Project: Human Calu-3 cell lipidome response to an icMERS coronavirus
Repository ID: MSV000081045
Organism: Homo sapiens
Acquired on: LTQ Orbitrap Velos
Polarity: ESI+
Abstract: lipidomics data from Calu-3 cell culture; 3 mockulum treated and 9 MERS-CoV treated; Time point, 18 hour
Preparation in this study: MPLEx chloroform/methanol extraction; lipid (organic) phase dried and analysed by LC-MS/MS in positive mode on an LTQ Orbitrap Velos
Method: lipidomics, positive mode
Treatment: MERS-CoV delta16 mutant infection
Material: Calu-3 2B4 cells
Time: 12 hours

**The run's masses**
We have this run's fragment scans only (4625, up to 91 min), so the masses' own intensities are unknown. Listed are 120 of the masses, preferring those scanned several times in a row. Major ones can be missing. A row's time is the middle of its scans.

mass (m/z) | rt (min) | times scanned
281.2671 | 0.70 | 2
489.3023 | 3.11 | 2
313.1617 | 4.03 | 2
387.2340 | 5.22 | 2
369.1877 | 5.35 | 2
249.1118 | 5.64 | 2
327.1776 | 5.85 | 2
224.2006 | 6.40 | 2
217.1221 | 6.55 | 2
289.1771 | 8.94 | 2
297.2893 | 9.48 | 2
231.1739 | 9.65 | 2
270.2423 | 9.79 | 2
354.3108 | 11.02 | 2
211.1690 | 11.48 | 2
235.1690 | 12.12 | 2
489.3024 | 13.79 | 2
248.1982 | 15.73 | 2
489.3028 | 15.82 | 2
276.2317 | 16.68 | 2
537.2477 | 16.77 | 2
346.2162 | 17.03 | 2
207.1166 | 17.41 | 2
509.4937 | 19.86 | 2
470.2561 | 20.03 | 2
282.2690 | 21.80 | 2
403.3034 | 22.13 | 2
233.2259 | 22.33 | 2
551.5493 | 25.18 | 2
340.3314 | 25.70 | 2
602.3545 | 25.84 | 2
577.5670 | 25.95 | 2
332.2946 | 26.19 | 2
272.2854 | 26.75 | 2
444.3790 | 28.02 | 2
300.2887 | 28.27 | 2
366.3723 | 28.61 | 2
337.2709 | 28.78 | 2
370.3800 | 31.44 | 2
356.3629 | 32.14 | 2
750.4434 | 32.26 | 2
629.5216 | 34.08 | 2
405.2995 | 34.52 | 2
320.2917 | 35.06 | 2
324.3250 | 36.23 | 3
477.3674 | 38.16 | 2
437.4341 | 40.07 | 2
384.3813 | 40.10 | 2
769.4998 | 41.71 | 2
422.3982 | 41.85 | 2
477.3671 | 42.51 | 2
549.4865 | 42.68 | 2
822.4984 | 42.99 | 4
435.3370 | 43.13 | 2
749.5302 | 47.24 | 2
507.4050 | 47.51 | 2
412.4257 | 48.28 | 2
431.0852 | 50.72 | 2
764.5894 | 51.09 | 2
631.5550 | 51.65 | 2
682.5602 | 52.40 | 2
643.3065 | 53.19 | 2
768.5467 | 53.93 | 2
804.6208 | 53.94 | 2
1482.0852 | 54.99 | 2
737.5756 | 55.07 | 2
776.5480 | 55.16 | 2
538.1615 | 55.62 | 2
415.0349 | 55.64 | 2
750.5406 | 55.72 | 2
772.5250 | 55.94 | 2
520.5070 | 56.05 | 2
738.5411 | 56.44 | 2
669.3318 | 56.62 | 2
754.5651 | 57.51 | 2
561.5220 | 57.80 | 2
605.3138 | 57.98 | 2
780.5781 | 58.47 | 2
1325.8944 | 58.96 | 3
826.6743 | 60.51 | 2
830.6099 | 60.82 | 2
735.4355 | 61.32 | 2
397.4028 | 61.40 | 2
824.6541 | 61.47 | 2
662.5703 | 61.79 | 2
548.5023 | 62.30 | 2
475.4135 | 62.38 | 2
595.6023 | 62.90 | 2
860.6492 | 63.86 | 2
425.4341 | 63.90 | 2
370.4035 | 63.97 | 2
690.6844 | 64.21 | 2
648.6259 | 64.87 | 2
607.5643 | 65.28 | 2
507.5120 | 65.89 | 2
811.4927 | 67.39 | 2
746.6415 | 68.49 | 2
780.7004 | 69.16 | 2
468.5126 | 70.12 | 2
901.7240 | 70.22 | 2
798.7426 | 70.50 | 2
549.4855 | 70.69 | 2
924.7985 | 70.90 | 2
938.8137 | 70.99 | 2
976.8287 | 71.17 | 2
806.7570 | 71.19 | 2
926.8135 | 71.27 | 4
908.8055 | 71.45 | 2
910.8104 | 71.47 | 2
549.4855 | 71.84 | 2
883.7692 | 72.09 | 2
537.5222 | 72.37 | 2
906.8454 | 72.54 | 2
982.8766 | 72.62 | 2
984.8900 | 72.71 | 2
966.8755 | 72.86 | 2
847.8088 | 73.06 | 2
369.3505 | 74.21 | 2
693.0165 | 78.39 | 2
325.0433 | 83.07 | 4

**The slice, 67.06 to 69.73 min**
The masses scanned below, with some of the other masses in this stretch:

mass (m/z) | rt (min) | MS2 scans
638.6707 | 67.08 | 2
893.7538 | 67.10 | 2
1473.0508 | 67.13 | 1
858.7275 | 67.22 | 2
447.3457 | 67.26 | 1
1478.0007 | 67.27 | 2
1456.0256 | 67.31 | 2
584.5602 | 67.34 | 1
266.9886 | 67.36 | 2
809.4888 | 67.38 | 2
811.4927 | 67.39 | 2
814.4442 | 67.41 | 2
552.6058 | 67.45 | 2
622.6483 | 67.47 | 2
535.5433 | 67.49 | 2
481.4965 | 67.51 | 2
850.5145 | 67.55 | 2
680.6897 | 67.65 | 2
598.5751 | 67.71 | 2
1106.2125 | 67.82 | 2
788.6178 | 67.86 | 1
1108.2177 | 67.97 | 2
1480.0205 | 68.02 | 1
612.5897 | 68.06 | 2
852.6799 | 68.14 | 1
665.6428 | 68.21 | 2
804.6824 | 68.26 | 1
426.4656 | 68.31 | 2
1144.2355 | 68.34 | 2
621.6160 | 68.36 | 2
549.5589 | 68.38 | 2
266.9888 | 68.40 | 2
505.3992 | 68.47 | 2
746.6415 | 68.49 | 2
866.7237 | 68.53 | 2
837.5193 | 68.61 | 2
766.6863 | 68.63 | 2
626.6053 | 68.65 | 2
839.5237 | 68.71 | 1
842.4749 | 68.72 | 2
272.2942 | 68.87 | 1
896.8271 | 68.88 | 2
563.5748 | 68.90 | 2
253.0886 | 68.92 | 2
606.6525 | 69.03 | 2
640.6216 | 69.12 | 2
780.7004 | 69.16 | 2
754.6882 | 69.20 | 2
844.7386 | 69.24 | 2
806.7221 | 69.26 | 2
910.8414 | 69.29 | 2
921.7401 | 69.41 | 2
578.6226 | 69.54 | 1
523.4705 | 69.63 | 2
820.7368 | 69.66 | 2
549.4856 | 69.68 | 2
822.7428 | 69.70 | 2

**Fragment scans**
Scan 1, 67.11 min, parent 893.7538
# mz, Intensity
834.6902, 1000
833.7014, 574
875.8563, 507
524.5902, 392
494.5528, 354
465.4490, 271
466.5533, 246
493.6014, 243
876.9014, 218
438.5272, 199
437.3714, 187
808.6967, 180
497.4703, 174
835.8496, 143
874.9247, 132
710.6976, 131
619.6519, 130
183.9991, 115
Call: Ion formula probably C53H101N2O8+. Another ion of the same compound would help confirm this.

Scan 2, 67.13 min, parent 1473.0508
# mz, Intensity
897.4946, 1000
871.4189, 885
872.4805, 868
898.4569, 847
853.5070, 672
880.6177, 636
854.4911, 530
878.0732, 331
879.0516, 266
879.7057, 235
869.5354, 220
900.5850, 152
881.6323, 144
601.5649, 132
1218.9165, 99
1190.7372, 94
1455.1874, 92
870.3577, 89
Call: Ion formula probably C81H152NO17P2+. Some main peaks are unassigned, so the spectrum may be mixed.

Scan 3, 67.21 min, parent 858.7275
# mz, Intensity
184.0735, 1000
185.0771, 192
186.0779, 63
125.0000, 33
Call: Level 3: PC O-42:1 | C50H100NO7P | [M+H]+.
Peak formulas, by exact mass: 184.0735 C5H15NO4P+

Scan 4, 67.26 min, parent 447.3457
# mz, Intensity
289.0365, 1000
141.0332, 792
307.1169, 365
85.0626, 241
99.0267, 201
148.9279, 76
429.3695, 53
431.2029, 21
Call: Ion formula probably C28H47O4+. This scan alone may not settle the call. Some main peaks are unassigned, so the spectrum may be mixed.

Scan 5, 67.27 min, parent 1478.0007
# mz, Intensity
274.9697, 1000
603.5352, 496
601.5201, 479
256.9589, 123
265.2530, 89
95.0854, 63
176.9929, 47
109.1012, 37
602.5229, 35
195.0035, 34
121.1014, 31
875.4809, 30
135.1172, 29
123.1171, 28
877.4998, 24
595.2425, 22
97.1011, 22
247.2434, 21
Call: A weak lead: CL 72:5, C81H148O17P2, [M+Na]+. Confidence 0.58.
Peak formulas, by exact mass: 95.0854 C7H11+; 176.9929 C3H7NaO5P+; 256.9589 C3H8NaO8P2+; 265.2530 C18H33O+; 274.9697 C3H10NaO9P2+

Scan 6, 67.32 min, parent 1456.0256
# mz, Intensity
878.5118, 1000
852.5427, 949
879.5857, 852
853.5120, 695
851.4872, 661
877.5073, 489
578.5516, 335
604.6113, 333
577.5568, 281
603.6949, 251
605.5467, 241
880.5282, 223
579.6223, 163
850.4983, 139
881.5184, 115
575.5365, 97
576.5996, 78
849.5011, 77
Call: Ion formula probably C81H149O17P2+. Another ion of the same compound would help confirm this. Some main peaks are unassigned, so the spectrum may be mixed.

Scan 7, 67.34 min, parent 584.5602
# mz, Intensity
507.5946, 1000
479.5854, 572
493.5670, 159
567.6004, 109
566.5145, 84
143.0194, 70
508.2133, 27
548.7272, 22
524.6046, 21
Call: Ion formula probably C36H74NO4+. This scan alone may not settle the call. Some main peaks are unassigned, so the spectrum may be mixed.

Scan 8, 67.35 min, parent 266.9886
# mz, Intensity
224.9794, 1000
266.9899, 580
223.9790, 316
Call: Likely inorganic or metal-containing ion. Confidence 0.80.

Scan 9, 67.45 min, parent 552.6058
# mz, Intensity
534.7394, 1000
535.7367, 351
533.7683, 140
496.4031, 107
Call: Likely inorganic or metal-containing ion. Confidence 0.80.

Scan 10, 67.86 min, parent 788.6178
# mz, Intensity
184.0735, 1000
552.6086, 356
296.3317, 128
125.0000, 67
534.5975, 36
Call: Fragments are those of a phosphatidylcholine. Mass fits PC 36:1, C44H86NO8P, as [M+H]+.
Peak formulas, by exact mass: 125.0000 C2H6O4P+; 184.0735 C5H15NO4P+; 296.3317 C20H42N+; 552.6086 C37H78NO+

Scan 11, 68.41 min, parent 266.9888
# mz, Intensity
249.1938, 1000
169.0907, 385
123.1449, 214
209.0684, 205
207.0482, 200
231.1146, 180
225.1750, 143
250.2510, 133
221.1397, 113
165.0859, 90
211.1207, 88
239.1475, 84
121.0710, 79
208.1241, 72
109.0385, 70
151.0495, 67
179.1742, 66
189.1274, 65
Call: Likely inorganic or metal-containing ion. This scan alone may not settle the call. Confidence 0.78.

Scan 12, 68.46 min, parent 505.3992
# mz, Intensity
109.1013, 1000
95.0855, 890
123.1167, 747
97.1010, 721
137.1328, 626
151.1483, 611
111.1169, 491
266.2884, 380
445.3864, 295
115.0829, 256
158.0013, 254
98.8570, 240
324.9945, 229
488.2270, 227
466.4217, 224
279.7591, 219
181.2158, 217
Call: Ion formula probably C30H53N2O4+. This scan alone may not settle the call. Confidence 0.73.
Peak formulas, by exact mass: 95.0855 C7H11+; 97.1010 C7H13+; 109.1013 C8H13+; 111.1169 C8H15+; 123.1167 C9H15+; 137.1328 C10H17+; 151.1483 C11H19+

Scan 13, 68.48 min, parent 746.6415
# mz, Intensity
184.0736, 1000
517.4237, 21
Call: Candidate ion formulas, none certain: C43H89NO6P+, score 0.34. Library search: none.

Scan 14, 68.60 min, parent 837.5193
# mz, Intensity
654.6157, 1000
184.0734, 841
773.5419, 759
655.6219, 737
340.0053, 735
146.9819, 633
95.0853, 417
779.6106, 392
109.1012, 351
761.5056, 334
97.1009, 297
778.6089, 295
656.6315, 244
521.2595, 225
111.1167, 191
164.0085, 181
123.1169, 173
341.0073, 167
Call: Fragments with one fitting formula: 123.1169 C9H15+, 111.1167 C8H15+, 109.1012 C8H13+, 97.1009 C7H13+, 95.0853 C7H11+. No confident formula. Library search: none.

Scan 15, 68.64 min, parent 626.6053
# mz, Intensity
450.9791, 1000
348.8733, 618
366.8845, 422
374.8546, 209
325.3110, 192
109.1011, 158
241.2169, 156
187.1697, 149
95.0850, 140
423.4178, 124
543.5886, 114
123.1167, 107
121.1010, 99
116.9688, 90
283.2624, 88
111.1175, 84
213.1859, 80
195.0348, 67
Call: Ion formula C39H80NO4+; adduct and structure open. This scan alone may not settle the call. Some main peaks are unassigned, so the spectrum may be mixed.

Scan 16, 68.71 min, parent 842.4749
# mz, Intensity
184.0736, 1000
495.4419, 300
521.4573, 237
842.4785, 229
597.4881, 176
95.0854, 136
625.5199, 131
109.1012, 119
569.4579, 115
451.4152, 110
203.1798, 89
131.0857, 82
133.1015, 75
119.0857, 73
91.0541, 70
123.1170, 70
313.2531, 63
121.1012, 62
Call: Fragments with one fitting formula: 133.1015 C10H13+, 131.0857 C10H11+, 123.1170 C9H15+, 121.1012 C9H13+, 119.0857 C9H11+, 109.1012 C8H13+, 95.0854 C7H11+, 91.0541 C7H7+. No confident formula. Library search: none.

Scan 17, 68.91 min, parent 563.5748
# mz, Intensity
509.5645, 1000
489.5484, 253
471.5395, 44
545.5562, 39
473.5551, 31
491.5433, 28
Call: Likely inorganic or metal-containing ion. This scan alone may not settle the call. Confidence 0.71.

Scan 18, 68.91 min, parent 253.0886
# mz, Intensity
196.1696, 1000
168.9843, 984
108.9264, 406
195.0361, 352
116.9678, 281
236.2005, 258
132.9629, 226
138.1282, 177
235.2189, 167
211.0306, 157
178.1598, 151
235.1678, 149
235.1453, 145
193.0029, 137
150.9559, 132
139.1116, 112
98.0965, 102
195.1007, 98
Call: Fragments with one fitting formula: 139.1116 C9H15O+. No confident formula. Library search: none.

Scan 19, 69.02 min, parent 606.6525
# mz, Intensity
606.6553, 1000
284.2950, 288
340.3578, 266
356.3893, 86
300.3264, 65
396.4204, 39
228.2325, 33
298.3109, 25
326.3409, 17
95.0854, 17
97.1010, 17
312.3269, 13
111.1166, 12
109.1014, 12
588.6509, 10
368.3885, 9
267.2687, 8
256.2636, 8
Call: Candidate ion formulas, none certain: C41H84NO+, score 0.71. Assuming C41H84NO+: fragments: 396.4204 C26H54NO+, 356.3893 C23H50NO+, 340.3578 C22H46NO+, 326.3409 C21H44NO+, 312.3269 C20H42NO+, 300.3264 C19H42NO+, 298.3109 C19H40NO+, 284.2950 C18H38NO+, 228.2325 C14H30NO+, 111.1166 C8H15+, 109.1014 C8H13+, 97.1010 C7H13+, 95.0854 C7H11+. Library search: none.

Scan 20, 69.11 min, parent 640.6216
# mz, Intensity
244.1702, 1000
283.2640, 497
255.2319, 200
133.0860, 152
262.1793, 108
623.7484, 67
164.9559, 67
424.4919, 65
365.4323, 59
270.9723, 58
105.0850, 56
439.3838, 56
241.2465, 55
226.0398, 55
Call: Ion formula probably C40H82NO4+. This scan alone may not settle the call.

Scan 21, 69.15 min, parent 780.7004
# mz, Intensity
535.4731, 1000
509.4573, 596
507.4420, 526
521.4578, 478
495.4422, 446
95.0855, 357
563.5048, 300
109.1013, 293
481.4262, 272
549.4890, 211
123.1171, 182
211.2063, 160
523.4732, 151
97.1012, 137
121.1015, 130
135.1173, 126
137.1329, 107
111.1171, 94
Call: Fragments with one fitting formula: 137.1329 C10H17+, 135.1173 C10H15+, 123.1171 C9H15+, 121.1015 C9H13+, 111.1171 C8H15+, 109.1013 C8H13+, 97.1012 C7H13+, 95.0855 C7H11+. No confident formula. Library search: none.

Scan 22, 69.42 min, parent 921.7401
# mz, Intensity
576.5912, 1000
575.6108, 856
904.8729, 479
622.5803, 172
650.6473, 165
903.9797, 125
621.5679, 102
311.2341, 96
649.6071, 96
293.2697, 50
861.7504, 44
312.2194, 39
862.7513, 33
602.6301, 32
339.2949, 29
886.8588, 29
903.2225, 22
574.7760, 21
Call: Ion formula probably C54H102N2O7P+. Another ion of the same compound would help confirm this.

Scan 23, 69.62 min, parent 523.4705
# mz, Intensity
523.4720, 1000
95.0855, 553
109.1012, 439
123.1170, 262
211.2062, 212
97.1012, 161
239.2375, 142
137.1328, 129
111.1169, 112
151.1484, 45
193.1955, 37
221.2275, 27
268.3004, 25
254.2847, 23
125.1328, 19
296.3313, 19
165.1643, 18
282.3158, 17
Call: Ion formula probably C33H63O4+.
Peak formulas, by exact mass: 95.0855 C7H11+; 97.1012 C7H13+; 109.1012 C8H13+; 111.1169 C8H15+; 123.1170 C9H15+; 137.1328 C10H17+; 151.1484 C11H19+; 193.1955 C14H25+; 211.2062 C14H27O+; 221.2275 C16H29+; 239.2375 C16H31O+; 523.4720 C33H63O4+ precursor

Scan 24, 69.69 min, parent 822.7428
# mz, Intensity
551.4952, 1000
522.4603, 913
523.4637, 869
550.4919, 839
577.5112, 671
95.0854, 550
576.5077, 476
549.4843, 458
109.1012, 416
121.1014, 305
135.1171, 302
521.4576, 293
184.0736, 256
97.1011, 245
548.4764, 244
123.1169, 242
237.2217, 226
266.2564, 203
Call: Ion formula probably C51H98NO6+. The selected precursor is its M+2 isotope peak.

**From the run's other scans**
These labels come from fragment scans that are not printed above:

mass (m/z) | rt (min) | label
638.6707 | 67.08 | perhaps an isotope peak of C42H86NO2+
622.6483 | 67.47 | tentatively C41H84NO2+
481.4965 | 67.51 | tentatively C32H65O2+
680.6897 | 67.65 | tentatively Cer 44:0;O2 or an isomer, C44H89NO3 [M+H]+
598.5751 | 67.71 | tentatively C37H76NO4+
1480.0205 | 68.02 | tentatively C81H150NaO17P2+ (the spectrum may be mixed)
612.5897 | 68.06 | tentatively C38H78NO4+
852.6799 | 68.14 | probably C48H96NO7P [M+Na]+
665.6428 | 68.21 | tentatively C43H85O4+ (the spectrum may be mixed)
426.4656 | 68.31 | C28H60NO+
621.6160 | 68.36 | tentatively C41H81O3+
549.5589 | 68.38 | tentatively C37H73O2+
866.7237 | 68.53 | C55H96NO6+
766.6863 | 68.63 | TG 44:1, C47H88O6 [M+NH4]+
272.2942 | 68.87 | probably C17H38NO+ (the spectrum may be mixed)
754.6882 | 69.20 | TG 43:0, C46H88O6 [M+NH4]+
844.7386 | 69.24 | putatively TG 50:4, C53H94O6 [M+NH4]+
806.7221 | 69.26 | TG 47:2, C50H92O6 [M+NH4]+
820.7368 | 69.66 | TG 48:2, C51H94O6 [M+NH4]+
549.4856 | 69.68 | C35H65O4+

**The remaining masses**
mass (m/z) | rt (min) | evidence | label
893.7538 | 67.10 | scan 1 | tentatively C53H101N2O8+
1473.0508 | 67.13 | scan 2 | tentatively C81H152NO17P2+ (the spectrum may be mixed)
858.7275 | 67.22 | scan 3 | PC O-42:1, C50H100NO7P [M+H]+
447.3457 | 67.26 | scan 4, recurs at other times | tentatively C28H47O4+ (the spectrum may be mixed) (perhaps background, or a peak's tail)
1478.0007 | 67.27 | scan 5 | tentatively CL 72:5, C81H148O17P2 [M+Na]+
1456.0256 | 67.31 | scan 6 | tentatively C81H149O17P2+ (the spectrum may be mixed)
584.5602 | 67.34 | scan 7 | tentatively C36H74NO4+ (the spectrum may be mixed)
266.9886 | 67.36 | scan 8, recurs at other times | probably an inorganic or metal-containing ion (perhaps background, or a peak's tail)
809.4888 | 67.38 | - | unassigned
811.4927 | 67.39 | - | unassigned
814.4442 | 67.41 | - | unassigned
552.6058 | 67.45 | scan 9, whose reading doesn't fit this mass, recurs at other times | unassigned (perhaps background, or a peak's tail)
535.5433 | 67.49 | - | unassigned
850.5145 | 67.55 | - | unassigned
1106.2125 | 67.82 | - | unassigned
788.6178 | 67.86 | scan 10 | PC 36:1, C44H86NO8P [M+H]+
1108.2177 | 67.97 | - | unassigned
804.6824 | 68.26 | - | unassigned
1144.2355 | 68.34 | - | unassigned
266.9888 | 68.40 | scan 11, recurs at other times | probably an inorganic or metal-containing ion (perhaps background, or a peak's tail)
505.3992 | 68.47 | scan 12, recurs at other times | tentatively C30H53N2O4+ (perhaps background, or a peak's tail)
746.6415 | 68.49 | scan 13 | unassigned
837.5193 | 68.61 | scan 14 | unassigned
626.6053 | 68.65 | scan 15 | probably C39H80NO4+ (the spectrum may be mixed)
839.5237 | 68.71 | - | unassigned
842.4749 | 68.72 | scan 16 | unassigned
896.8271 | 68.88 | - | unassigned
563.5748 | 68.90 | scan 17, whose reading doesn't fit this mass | unassigned
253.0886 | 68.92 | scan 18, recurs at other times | unassigned (perhaps background, or a peak's tail)
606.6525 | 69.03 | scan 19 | unassigned
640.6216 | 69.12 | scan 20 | tentatively C40H82NO4+
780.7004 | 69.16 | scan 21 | unassigned
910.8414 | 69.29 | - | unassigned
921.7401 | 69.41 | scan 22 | tentatively C54H102N2O7P+
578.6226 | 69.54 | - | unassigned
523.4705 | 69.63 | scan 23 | tentatively C33H63O4+
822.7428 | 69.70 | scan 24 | perhaps an isotope peak of C51H98NO6+